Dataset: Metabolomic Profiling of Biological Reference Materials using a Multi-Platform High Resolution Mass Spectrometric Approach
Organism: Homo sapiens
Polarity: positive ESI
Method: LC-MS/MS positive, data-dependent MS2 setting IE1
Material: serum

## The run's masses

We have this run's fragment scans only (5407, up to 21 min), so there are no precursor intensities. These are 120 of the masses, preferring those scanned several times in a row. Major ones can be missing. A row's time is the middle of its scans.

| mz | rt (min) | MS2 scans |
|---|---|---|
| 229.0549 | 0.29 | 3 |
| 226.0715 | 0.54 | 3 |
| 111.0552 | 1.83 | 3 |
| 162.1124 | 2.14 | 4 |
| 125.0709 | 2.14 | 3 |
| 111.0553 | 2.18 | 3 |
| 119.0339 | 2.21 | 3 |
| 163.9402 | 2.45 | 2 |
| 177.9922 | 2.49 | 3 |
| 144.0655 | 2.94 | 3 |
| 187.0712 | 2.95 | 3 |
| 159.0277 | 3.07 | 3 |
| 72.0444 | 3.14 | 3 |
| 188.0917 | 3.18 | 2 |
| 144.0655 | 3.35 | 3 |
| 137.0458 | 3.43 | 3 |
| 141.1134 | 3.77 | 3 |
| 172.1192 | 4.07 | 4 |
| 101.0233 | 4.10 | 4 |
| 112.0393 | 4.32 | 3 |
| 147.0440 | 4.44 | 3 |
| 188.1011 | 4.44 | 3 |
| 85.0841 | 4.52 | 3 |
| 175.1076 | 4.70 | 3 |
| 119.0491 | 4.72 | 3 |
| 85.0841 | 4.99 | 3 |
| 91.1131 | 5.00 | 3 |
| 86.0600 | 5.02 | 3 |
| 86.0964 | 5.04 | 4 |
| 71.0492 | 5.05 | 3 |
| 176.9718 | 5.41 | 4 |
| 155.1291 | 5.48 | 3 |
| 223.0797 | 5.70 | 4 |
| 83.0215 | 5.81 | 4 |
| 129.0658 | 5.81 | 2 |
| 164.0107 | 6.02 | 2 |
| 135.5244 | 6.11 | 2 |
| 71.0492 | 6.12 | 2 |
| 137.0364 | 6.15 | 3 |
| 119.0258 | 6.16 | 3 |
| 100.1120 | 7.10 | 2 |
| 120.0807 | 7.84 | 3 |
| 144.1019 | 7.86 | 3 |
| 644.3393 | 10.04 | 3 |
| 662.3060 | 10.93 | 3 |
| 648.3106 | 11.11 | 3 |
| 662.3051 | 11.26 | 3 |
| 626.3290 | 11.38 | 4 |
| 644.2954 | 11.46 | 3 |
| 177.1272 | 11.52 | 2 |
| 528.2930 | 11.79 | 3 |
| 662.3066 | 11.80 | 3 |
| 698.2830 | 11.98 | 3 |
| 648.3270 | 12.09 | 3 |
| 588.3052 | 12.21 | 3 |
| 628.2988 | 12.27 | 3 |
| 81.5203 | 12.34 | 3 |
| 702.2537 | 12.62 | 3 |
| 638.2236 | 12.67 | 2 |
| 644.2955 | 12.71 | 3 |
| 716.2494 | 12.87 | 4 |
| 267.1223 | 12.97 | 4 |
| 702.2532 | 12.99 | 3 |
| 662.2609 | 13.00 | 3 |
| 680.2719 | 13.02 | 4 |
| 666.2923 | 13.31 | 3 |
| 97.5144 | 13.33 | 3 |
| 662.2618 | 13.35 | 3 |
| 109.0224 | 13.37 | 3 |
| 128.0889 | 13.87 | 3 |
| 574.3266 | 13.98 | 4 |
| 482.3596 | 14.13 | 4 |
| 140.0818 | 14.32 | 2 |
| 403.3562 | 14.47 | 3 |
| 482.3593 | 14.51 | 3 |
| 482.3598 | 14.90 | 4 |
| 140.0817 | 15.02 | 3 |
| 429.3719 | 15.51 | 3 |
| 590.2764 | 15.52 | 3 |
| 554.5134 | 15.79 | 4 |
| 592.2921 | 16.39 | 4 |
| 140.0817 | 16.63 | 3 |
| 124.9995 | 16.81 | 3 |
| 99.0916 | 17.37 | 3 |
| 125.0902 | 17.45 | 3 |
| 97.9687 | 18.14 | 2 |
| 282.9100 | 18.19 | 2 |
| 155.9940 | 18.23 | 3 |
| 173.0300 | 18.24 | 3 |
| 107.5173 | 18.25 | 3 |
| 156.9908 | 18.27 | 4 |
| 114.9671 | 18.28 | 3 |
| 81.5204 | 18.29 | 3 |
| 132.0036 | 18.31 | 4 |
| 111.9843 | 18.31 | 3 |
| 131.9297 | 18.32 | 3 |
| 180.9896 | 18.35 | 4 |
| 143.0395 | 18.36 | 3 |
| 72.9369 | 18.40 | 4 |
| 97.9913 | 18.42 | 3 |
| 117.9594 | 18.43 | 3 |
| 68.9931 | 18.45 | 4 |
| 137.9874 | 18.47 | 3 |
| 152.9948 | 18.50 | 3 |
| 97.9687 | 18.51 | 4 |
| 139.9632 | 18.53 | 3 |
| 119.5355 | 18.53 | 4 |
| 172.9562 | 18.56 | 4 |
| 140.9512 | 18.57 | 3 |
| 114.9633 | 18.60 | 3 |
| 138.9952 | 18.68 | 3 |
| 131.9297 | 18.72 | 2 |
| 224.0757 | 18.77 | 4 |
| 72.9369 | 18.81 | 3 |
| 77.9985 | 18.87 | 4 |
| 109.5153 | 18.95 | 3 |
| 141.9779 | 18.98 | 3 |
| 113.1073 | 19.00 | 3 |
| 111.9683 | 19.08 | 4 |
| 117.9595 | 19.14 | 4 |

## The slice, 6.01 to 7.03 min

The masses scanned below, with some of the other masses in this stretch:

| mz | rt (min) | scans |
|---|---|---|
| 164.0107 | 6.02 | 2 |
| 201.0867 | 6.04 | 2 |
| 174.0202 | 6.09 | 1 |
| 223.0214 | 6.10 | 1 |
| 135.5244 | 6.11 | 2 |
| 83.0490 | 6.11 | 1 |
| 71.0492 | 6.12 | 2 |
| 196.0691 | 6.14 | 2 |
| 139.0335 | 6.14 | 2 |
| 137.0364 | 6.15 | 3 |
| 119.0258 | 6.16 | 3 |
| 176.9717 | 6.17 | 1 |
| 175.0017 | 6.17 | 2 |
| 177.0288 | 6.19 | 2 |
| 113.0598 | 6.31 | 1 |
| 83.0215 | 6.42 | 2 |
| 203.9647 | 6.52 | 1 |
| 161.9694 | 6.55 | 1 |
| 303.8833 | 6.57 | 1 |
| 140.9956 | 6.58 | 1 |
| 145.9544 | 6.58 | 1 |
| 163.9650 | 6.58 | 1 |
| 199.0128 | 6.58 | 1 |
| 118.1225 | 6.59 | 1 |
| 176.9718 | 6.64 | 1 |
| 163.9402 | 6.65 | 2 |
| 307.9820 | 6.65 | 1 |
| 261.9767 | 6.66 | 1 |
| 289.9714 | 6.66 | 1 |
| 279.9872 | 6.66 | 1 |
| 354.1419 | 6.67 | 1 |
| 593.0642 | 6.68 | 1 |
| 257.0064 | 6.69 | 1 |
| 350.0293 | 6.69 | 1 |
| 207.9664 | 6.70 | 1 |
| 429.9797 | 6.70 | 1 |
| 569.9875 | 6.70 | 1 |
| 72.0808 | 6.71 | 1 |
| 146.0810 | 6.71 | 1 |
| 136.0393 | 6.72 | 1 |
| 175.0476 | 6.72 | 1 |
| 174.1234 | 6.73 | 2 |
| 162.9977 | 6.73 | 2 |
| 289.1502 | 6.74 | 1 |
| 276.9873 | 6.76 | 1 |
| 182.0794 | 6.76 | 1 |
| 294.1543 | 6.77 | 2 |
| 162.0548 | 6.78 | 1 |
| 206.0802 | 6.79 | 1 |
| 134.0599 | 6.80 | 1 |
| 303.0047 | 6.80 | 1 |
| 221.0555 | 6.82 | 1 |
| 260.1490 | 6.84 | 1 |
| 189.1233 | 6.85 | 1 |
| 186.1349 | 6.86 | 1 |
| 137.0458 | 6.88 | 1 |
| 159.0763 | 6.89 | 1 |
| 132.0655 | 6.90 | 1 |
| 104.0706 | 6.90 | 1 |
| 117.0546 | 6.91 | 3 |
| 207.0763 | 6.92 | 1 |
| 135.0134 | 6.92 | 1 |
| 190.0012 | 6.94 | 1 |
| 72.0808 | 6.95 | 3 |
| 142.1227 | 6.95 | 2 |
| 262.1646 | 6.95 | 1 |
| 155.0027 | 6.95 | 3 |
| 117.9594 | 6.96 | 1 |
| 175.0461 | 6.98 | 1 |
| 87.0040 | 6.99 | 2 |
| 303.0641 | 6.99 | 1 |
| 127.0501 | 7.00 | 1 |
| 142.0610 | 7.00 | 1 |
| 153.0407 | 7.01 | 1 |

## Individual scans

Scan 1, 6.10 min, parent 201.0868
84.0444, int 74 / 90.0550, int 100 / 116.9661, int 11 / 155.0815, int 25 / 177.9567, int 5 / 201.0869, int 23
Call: The ion is C8H13N2O4+. (p = 1.00). Class: Carboxylic acids and derivatives.
Peaks:
201.0869: C8H13N2O4+ precursor
155.0815: C7H11N2O2+ (CH2O2 lost)
90.0550: C3H8NO2+
84.0444: C4H6NO+

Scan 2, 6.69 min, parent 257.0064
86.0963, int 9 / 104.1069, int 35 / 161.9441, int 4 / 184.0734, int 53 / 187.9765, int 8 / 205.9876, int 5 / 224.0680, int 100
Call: Formula: undetermined. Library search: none.

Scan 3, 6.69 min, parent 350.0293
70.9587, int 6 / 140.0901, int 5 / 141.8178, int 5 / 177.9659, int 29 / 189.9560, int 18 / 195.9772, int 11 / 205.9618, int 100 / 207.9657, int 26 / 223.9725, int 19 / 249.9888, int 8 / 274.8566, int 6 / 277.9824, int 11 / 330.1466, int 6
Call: Likely inorganic or metal-containing ion. (p = 0.80)

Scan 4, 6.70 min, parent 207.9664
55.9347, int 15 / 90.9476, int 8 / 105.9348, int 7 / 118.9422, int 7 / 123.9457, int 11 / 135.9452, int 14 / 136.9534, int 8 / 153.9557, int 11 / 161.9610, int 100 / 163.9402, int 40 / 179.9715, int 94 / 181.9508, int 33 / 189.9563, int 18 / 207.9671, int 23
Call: Likely inorganic or metal-containing ion. (p = 0.80)

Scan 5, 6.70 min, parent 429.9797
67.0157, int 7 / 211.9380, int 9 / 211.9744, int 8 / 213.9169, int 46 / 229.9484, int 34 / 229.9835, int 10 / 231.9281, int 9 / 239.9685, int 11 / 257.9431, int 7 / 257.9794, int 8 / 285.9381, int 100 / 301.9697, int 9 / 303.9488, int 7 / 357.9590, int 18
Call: Likely inorganic or metal-containing ion. (p = 0.80)

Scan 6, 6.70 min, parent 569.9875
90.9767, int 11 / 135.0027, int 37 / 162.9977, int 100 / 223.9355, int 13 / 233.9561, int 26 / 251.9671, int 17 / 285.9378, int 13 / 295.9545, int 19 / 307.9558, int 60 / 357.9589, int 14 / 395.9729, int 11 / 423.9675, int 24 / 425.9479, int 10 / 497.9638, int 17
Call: Likely inorganic or metal-containing ion. (p = 0.80)

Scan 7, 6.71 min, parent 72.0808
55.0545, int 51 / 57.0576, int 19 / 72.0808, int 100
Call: C4H10N+; most likely C4H9N as [M+H]+. No structure assigned. (p = 0.92).
Chance of each structure:
Pyrrolidine, C1CCNC1 as [M+H]+: 38%
1-amino-2-methylpropan-2-ol, CC(C)(O)CN as [M+H-H2O]+: 5%
not listed: 57%
Peaks:
72.0808: C4H10N+ precursor
55.0545: C4H7+ (NH3 lost)

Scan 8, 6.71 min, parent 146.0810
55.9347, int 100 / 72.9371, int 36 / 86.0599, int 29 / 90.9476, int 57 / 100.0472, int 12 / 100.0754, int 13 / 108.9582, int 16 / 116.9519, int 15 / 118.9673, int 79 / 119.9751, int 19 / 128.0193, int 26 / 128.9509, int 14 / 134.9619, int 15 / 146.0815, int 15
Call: C6H12NO3+; most likely C6H11NO3 as [M+H]+. No structure assigned. Much of the strong signal is not assigned to this ion.

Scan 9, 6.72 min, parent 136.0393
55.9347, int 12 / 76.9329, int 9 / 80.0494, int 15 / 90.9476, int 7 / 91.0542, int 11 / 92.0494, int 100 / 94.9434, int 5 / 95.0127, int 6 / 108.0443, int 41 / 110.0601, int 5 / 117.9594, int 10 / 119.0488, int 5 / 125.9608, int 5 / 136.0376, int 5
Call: The ion is C7H6NO2+. (p = 0.99).
Chance of each structure for C7H5NO2 [M+H]+:
1H-pyrano[3,2-b]pyrrol-5-one, O=c1ccc2[nH]ccc2o1: 13%
2H-pyrano[3,4-c]pyrrol-4-one, O=c1occc2c[nH]cc12: 7%
O=c1ccc2c[nH]cc2o1 (in silico): 6%
1H-pyrano[4,3-b]pyrrol-4-one, O=c1occc2[nH]ccc12: 5%
not listed: 69%
Peaks:
108.0443: C6H6NO+ (CO lost)
95.0127: C5H3O2+ (C2H3N lost)
92.0494: C6H6N+ (CO2 lost)
80.0494: C5H6N+ (C2O2 lost)

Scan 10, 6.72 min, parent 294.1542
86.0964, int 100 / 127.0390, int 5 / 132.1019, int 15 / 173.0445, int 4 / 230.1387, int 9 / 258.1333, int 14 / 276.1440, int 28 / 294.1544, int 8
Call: [M+H]+ of C12H23NO7; a weak lead is CC(C)CC(N)C(=O)OCC(O)C(O)C(O)C(O)C=O or something close to it. (p = 0.56).
Peaks:
294.1544: C12H24NO7+ precursor
276.1440: C12H22NO6+ (H2O lost)
258.1333: C12H20NO5+ (2 H2O lost)
230.1387: C11H20NO4+ (CH2O2 + H2O lost)
132.1019: C6H14NO2+
127.0390: C6H7O3+
86.0964: C5H12N+

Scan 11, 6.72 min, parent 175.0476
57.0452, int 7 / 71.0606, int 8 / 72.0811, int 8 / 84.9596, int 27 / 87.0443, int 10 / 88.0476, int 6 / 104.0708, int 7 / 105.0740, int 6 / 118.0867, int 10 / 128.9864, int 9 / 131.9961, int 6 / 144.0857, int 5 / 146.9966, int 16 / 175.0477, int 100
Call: The ion is C7H8N2NaO2+. This ion alone may not settle the call.

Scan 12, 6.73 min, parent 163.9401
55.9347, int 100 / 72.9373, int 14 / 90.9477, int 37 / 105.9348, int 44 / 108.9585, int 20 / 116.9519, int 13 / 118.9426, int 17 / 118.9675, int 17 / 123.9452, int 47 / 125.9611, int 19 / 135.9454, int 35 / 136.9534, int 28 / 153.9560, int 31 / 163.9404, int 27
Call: Likely inorganic or metal-containing ion. (p = 0.80)

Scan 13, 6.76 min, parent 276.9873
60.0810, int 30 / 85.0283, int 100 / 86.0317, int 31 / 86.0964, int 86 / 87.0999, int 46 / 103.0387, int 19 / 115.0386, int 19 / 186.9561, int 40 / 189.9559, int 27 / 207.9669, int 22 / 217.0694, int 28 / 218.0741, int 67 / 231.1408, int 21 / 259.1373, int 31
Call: Fragments with one fitting formula: 85.0283 C4H5O2+, 60.0810 C3H10N+. Commonly read as 85.0283 (the acylcarnitine marker), though other structures fit. Formula: undetermined. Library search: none.

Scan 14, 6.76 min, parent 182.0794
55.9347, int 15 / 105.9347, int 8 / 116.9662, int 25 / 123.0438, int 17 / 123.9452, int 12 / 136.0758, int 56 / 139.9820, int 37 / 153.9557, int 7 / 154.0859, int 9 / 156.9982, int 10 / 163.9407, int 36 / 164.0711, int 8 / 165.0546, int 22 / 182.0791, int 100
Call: Fragments with one fitting formula: 154.0859 C8H12NO2+, 136.0758 C8H10NO+, 123.0438 C7H7O2+. Commonly read as 136.0758 (tyrosine immonium), though other structures fit. Formula: undetermined. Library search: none.

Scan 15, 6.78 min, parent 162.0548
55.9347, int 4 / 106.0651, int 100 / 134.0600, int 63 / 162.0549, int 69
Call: The ion is C9H8NO2+. (p = 1.00).
Chance of each structure for C9H7NO2 [M+H]+:
1-Methylisatin, CN1C(=O)C(=O)c2ccccc21: 41%
Cn1c2occc2c2ccoc21: 3%
not listed: 56%
Peaks:
162.0549: C9H8NO2+ precursor
134.0600: C8H8NO+ (CO lost)
106.0651: C7H8N+ (C2O2 lost)

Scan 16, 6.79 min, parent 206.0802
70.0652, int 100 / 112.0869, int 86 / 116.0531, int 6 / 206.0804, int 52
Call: Fragments with one fitting formula: 112.0869 C5H10N3+, 70.0652 C4H8N+. Commonly read as 70.0652 (proline immonium), though other structures fit. Formula candidates: C6H13ClN5O+, score 0.17. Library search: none.

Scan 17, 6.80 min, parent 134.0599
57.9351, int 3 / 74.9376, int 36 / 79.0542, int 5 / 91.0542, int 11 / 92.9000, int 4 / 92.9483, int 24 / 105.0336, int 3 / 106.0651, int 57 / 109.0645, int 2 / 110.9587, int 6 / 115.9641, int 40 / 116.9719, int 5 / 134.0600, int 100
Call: The ion is C8H8NO+. A better scan would help confirm this.

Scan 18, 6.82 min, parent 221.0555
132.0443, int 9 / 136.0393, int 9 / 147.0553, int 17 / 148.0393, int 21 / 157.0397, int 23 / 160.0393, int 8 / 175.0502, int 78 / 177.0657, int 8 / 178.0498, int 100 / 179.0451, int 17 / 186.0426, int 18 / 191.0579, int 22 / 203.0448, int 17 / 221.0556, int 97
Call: C10H9N2O4+; most likely C10H8N2O4 as [M+H]+. No structure assigned. (p = 0.99).
Chance of each structure for C10H8N2O4 [M+H]+:
ON=Cc1ccc(-c2ccc(C=NO)o2)o1: 8%
N,8-dihydroxy-4-oxo-1H-quinoline-2-carboxamide, O=C(NO)c1cc(=O)c2cccc(O)c2[nH]1: 3%
not listed: 89%
Peaks:
221.0556: C10H9N2O4+ precursor
203.0448: C10H7N2O3+ (H2O lost)
186.0426: C10H6N2O2+•
179.0451: C8H7N2O3+ (C2H2O lost)
178.0498: C9H8NO3+ (HNCO lost)
177.0657: C9H9N2O2+ (CO2 lost)
175.0502: C9H7N2O2+ (CH2O2 lost)
160.0393: C9H6NO2+ (CH3NO2 lost)
157.0397: C9H5N2O+ (CH2O2 + H2O lost)
148.0393: C8H6NO2+ (C2H3NO2 lost)
147.0553: C8H7N2O+ (C2H2O3 lost)
136.0393: C7H6NO2+ (C3H3NO2 lost)
132.0443: C8H6NO+ (C2H3NO3 lost)

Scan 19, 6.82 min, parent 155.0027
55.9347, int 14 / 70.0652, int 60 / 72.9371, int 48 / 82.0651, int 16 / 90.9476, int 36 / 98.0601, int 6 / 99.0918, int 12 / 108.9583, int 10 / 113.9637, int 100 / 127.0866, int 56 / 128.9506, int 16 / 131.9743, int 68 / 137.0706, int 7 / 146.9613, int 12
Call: Likely inorganic or metal-containing ion. (p = 0.80)

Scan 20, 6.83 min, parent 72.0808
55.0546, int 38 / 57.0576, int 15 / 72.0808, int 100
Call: C4H10N+; most likely C4H9N as [M+H]+. No structure assigned. (p = 0.92).
Chance of each structure:
Pyrrolidine, C1CCNC1 as [M+H]+: 38%
1-amino-2-methylpropan-2-ol, CC(C)(O)CN as [M+H-H2O]+: 5%
not listed: 57%
Peaks:
72.0808: C4H10N+ precursor
55.0546: C4H7+ (NH3 lost)

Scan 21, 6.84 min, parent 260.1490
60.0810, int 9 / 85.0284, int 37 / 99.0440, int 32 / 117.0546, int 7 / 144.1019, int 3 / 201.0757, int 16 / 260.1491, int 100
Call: CAR 5:1;O, C12H21NO5, [M+H]+; acylcarnitine by its class-specific fragments.
Peaks:
260.1491: C12H22NO5+ precursor
201.0757: C9H13O5+ (C3H9N lost)
144.1019: C7H14NO2+
117.0546: C5H9O3+
99.0440: C5H7O2+
85.0284: C4H5O2+
60.0810: C3H10N+

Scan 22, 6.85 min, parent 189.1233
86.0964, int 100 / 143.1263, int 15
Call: C8H17N2O3+; most likely C8H16N2O3 as [M+H]+. No structure assigned. (p = 0.95). Class: Carboxylic acids and derivatives.
Chance of each structure for C8H16N2O3 [M+H]+:
Gly-Ile, CCC(C)C(NC(=O)CN)C(=O)O: 12%
3-methyl-2-(methylcarbamoylamino)pentanoic acid, CCC(C)C(NC(=O)NC)C(=O)O: 3%
not listed: 85%
Peaks:
86.0964: C5H12N+

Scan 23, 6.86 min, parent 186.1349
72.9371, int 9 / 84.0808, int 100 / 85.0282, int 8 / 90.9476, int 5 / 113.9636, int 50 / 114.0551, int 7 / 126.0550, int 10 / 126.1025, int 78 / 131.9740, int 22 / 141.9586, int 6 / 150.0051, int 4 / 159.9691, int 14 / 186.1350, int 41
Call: Best ion formula, uncertain: C7H16N5O+. (p = 0.63).
Peaks:
186.1350: C7H16N5O+ precursor
126.1025: C6H12N3+ (CH4N2O lost)
84.0808: C5H10N+

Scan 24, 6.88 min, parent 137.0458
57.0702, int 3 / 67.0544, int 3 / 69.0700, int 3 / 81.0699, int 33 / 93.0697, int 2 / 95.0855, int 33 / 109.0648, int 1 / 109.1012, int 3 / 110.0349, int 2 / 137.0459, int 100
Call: C5H5N4O+; most likely C5H4N4O as [M+H]+. No structure assigned.

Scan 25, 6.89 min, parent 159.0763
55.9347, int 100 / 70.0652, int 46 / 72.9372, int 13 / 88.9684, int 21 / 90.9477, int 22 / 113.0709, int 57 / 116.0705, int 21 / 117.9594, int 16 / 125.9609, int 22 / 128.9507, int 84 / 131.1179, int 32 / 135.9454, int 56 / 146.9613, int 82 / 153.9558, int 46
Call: Likely inorganic or metal-containing ion. (p = 0.80)

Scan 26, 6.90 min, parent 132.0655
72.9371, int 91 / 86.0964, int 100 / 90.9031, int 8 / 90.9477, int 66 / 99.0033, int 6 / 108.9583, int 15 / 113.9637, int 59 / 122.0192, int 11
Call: Best ion formula, uncertain: C5H10NO3+. Much of the strong signal is not assigned to this ion.

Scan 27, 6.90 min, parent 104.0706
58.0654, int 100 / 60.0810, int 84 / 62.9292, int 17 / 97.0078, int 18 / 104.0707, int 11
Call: C4H10NO2+; most likely C4H9NO2 as [M+H]+. No structure assigned. (p = 0.94).
Chance of each structure for C4H9NO2 [M+H]+:
N-Ethylglycine, CCNCC(=O)O: 33%
Dimethylglycine, CN(C)CC(=O)O: 11%
2-(dimethylamino)-2-hydroxyacetaldehyde, CN(C)C(O)C=O: 6%
Methyl L-alaninate, COC(=O)C(C)N: 4%
not listed: 46%
Peaks:
104.0707: C4H10NO2+ precursor
60.0810: C3H10N+ (CO2 lost)
58.0654: C3H8N+ (CH2O2 lost)

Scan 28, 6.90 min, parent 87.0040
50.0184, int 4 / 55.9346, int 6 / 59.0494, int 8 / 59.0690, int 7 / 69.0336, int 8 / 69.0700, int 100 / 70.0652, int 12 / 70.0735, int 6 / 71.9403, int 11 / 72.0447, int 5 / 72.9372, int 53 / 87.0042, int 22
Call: Formula: undetermined. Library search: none.

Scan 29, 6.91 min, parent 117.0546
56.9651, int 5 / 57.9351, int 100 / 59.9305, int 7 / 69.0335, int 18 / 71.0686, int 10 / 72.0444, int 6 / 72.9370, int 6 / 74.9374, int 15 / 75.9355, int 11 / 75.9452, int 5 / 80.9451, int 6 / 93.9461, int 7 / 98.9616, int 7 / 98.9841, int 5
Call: C5H9O3+; most likely C5H8O3 as [M+H]+. No structure assigned.

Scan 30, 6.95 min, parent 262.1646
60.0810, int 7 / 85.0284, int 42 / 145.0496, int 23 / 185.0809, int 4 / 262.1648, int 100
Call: Fragments are those of a acylcarnitine. Mass fits CAR 5:0;O, C12H23NO5, as [M+H]+.
Peaks:
262.1648: C12H24NO5+ precursor
185.0809: C9H13O4+
145.0496: C6H9O4+
85.0284: C4H5O2+
60.0810: C3H10N+

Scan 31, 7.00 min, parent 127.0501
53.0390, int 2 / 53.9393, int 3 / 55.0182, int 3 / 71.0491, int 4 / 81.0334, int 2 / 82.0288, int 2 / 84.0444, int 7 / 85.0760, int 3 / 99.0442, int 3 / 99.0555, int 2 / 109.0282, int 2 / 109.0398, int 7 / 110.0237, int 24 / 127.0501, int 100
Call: Level 3: C5H6N2O2 | [M+H]+ | Thymine or isomer | Cc1cnc(O)nc1O.
Peaks:
127.0501: C5H7N2O2+ precursor
110.0237: C5H4NO2+ (NH3 lost)
109.0398: C5H5N2O+ (H2O lost)
84.0444: C4H6NO+ (HNCO lost)
82.0288: C4H4NO+ (CH3NO lost)

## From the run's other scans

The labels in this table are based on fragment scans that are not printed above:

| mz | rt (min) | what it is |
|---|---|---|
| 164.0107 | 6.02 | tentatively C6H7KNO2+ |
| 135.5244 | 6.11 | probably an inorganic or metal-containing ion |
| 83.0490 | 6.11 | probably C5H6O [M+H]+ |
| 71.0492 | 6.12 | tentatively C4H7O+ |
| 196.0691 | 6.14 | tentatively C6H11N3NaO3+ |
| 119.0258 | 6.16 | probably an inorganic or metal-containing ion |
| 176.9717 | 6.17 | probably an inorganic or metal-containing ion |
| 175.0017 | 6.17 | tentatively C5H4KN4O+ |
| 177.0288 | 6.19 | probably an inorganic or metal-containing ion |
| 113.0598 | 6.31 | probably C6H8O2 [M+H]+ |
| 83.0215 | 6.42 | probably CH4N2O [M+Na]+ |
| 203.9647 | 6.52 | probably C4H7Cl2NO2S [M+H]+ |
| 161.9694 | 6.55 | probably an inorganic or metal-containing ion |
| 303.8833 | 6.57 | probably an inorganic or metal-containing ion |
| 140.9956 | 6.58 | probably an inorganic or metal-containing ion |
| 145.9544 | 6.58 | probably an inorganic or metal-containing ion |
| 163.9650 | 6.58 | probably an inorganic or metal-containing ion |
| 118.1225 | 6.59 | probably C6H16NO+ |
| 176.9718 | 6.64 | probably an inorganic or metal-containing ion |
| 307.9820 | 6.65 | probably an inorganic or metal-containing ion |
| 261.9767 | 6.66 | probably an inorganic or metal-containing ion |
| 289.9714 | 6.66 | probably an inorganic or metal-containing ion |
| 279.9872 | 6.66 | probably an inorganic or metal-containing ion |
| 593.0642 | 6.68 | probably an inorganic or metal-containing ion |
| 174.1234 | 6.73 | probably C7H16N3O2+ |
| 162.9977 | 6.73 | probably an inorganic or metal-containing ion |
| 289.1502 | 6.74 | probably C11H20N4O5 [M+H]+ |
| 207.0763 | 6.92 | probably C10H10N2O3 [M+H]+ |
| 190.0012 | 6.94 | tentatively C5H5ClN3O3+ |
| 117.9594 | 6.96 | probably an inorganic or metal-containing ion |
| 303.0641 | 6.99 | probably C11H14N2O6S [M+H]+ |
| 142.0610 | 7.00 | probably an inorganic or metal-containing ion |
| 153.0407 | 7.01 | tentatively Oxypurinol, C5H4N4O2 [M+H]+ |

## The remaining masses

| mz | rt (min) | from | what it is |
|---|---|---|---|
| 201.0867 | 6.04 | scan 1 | C8H13N2O4+ |
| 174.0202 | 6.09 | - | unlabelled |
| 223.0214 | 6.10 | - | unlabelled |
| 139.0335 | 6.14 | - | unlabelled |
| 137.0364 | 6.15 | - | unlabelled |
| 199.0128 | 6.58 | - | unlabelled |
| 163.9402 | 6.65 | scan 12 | probably an inorganic or metal-containing ion |
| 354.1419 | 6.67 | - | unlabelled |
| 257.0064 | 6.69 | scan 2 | unlabelled |
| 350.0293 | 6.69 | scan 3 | probably an inorganic or metal-containing ion |
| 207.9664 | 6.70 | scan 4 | probably an inorganic or metal-containing ion |
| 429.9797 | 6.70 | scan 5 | probably an inorganic or metal-containing ion |
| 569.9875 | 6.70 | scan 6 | probably an inorganic or metal-containing ion |
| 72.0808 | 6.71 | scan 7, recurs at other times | probably C4H9N [M+H]+ (perhaps background, or a peak's tail) |
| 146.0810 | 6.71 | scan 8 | probably C6H11NO3 [M+H]+ (the spectrum may be mixed) |
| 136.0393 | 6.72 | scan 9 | C7H6NO2+ |
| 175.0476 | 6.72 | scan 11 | probably C7H8N2NaO2+ |
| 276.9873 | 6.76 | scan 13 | unlabelled |
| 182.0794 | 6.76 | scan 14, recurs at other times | unlabelled (perhaps background, or a peak's tail) |
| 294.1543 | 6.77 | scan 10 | tentatively CC(C)CC(N)C(=O)OCC(O)C(O)C(O)C(O)C=O or an isomer, C12H23NO7 [M+H]+ |
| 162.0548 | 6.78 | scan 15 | C9H8NO2+ |
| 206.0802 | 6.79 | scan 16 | unlabelled |
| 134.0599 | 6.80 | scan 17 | probably C8H8NO+ |
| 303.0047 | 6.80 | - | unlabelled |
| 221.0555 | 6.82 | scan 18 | probably C10H8N2O4 [M+H]+ |
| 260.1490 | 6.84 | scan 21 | CAR 5:1;O, C12H21NO5 [M+H]+ |
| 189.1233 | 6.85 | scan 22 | probably C8H16N2O3 [M+H]+ |
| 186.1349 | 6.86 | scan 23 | tentatively C7H16N5O+ |
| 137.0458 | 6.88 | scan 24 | probably C5H4N4O [M+H]+ |
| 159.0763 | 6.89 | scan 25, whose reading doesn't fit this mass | unlabelled |
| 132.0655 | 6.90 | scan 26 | tentatively C5H10NO3+ (the spectrum may be mixed) |
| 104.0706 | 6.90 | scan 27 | probably C4H9NO2 [M+H]+ |
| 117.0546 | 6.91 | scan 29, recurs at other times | probably C5H8O3 [M+H]+ (perhaps background, or a peak's tail) |
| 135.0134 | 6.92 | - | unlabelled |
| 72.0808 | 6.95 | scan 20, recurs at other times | probably C4H9N [M+H]+ (perhaps background, or a peak's tail) |
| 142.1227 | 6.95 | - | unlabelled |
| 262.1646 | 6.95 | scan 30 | CAR 5:0;O, C12H23NO5 [M+H]+ |
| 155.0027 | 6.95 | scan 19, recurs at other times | probably an inorganic or metal-containing ion (perhaps background, or a peak's tail) |
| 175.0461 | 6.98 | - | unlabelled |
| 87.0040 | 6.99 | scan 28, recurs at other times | unlabelled (perhaps background, or a peak's tail) |
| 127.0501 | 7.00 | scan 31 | tentatively Thymine or an isomer, C5H6N2O2 [M+H]+ |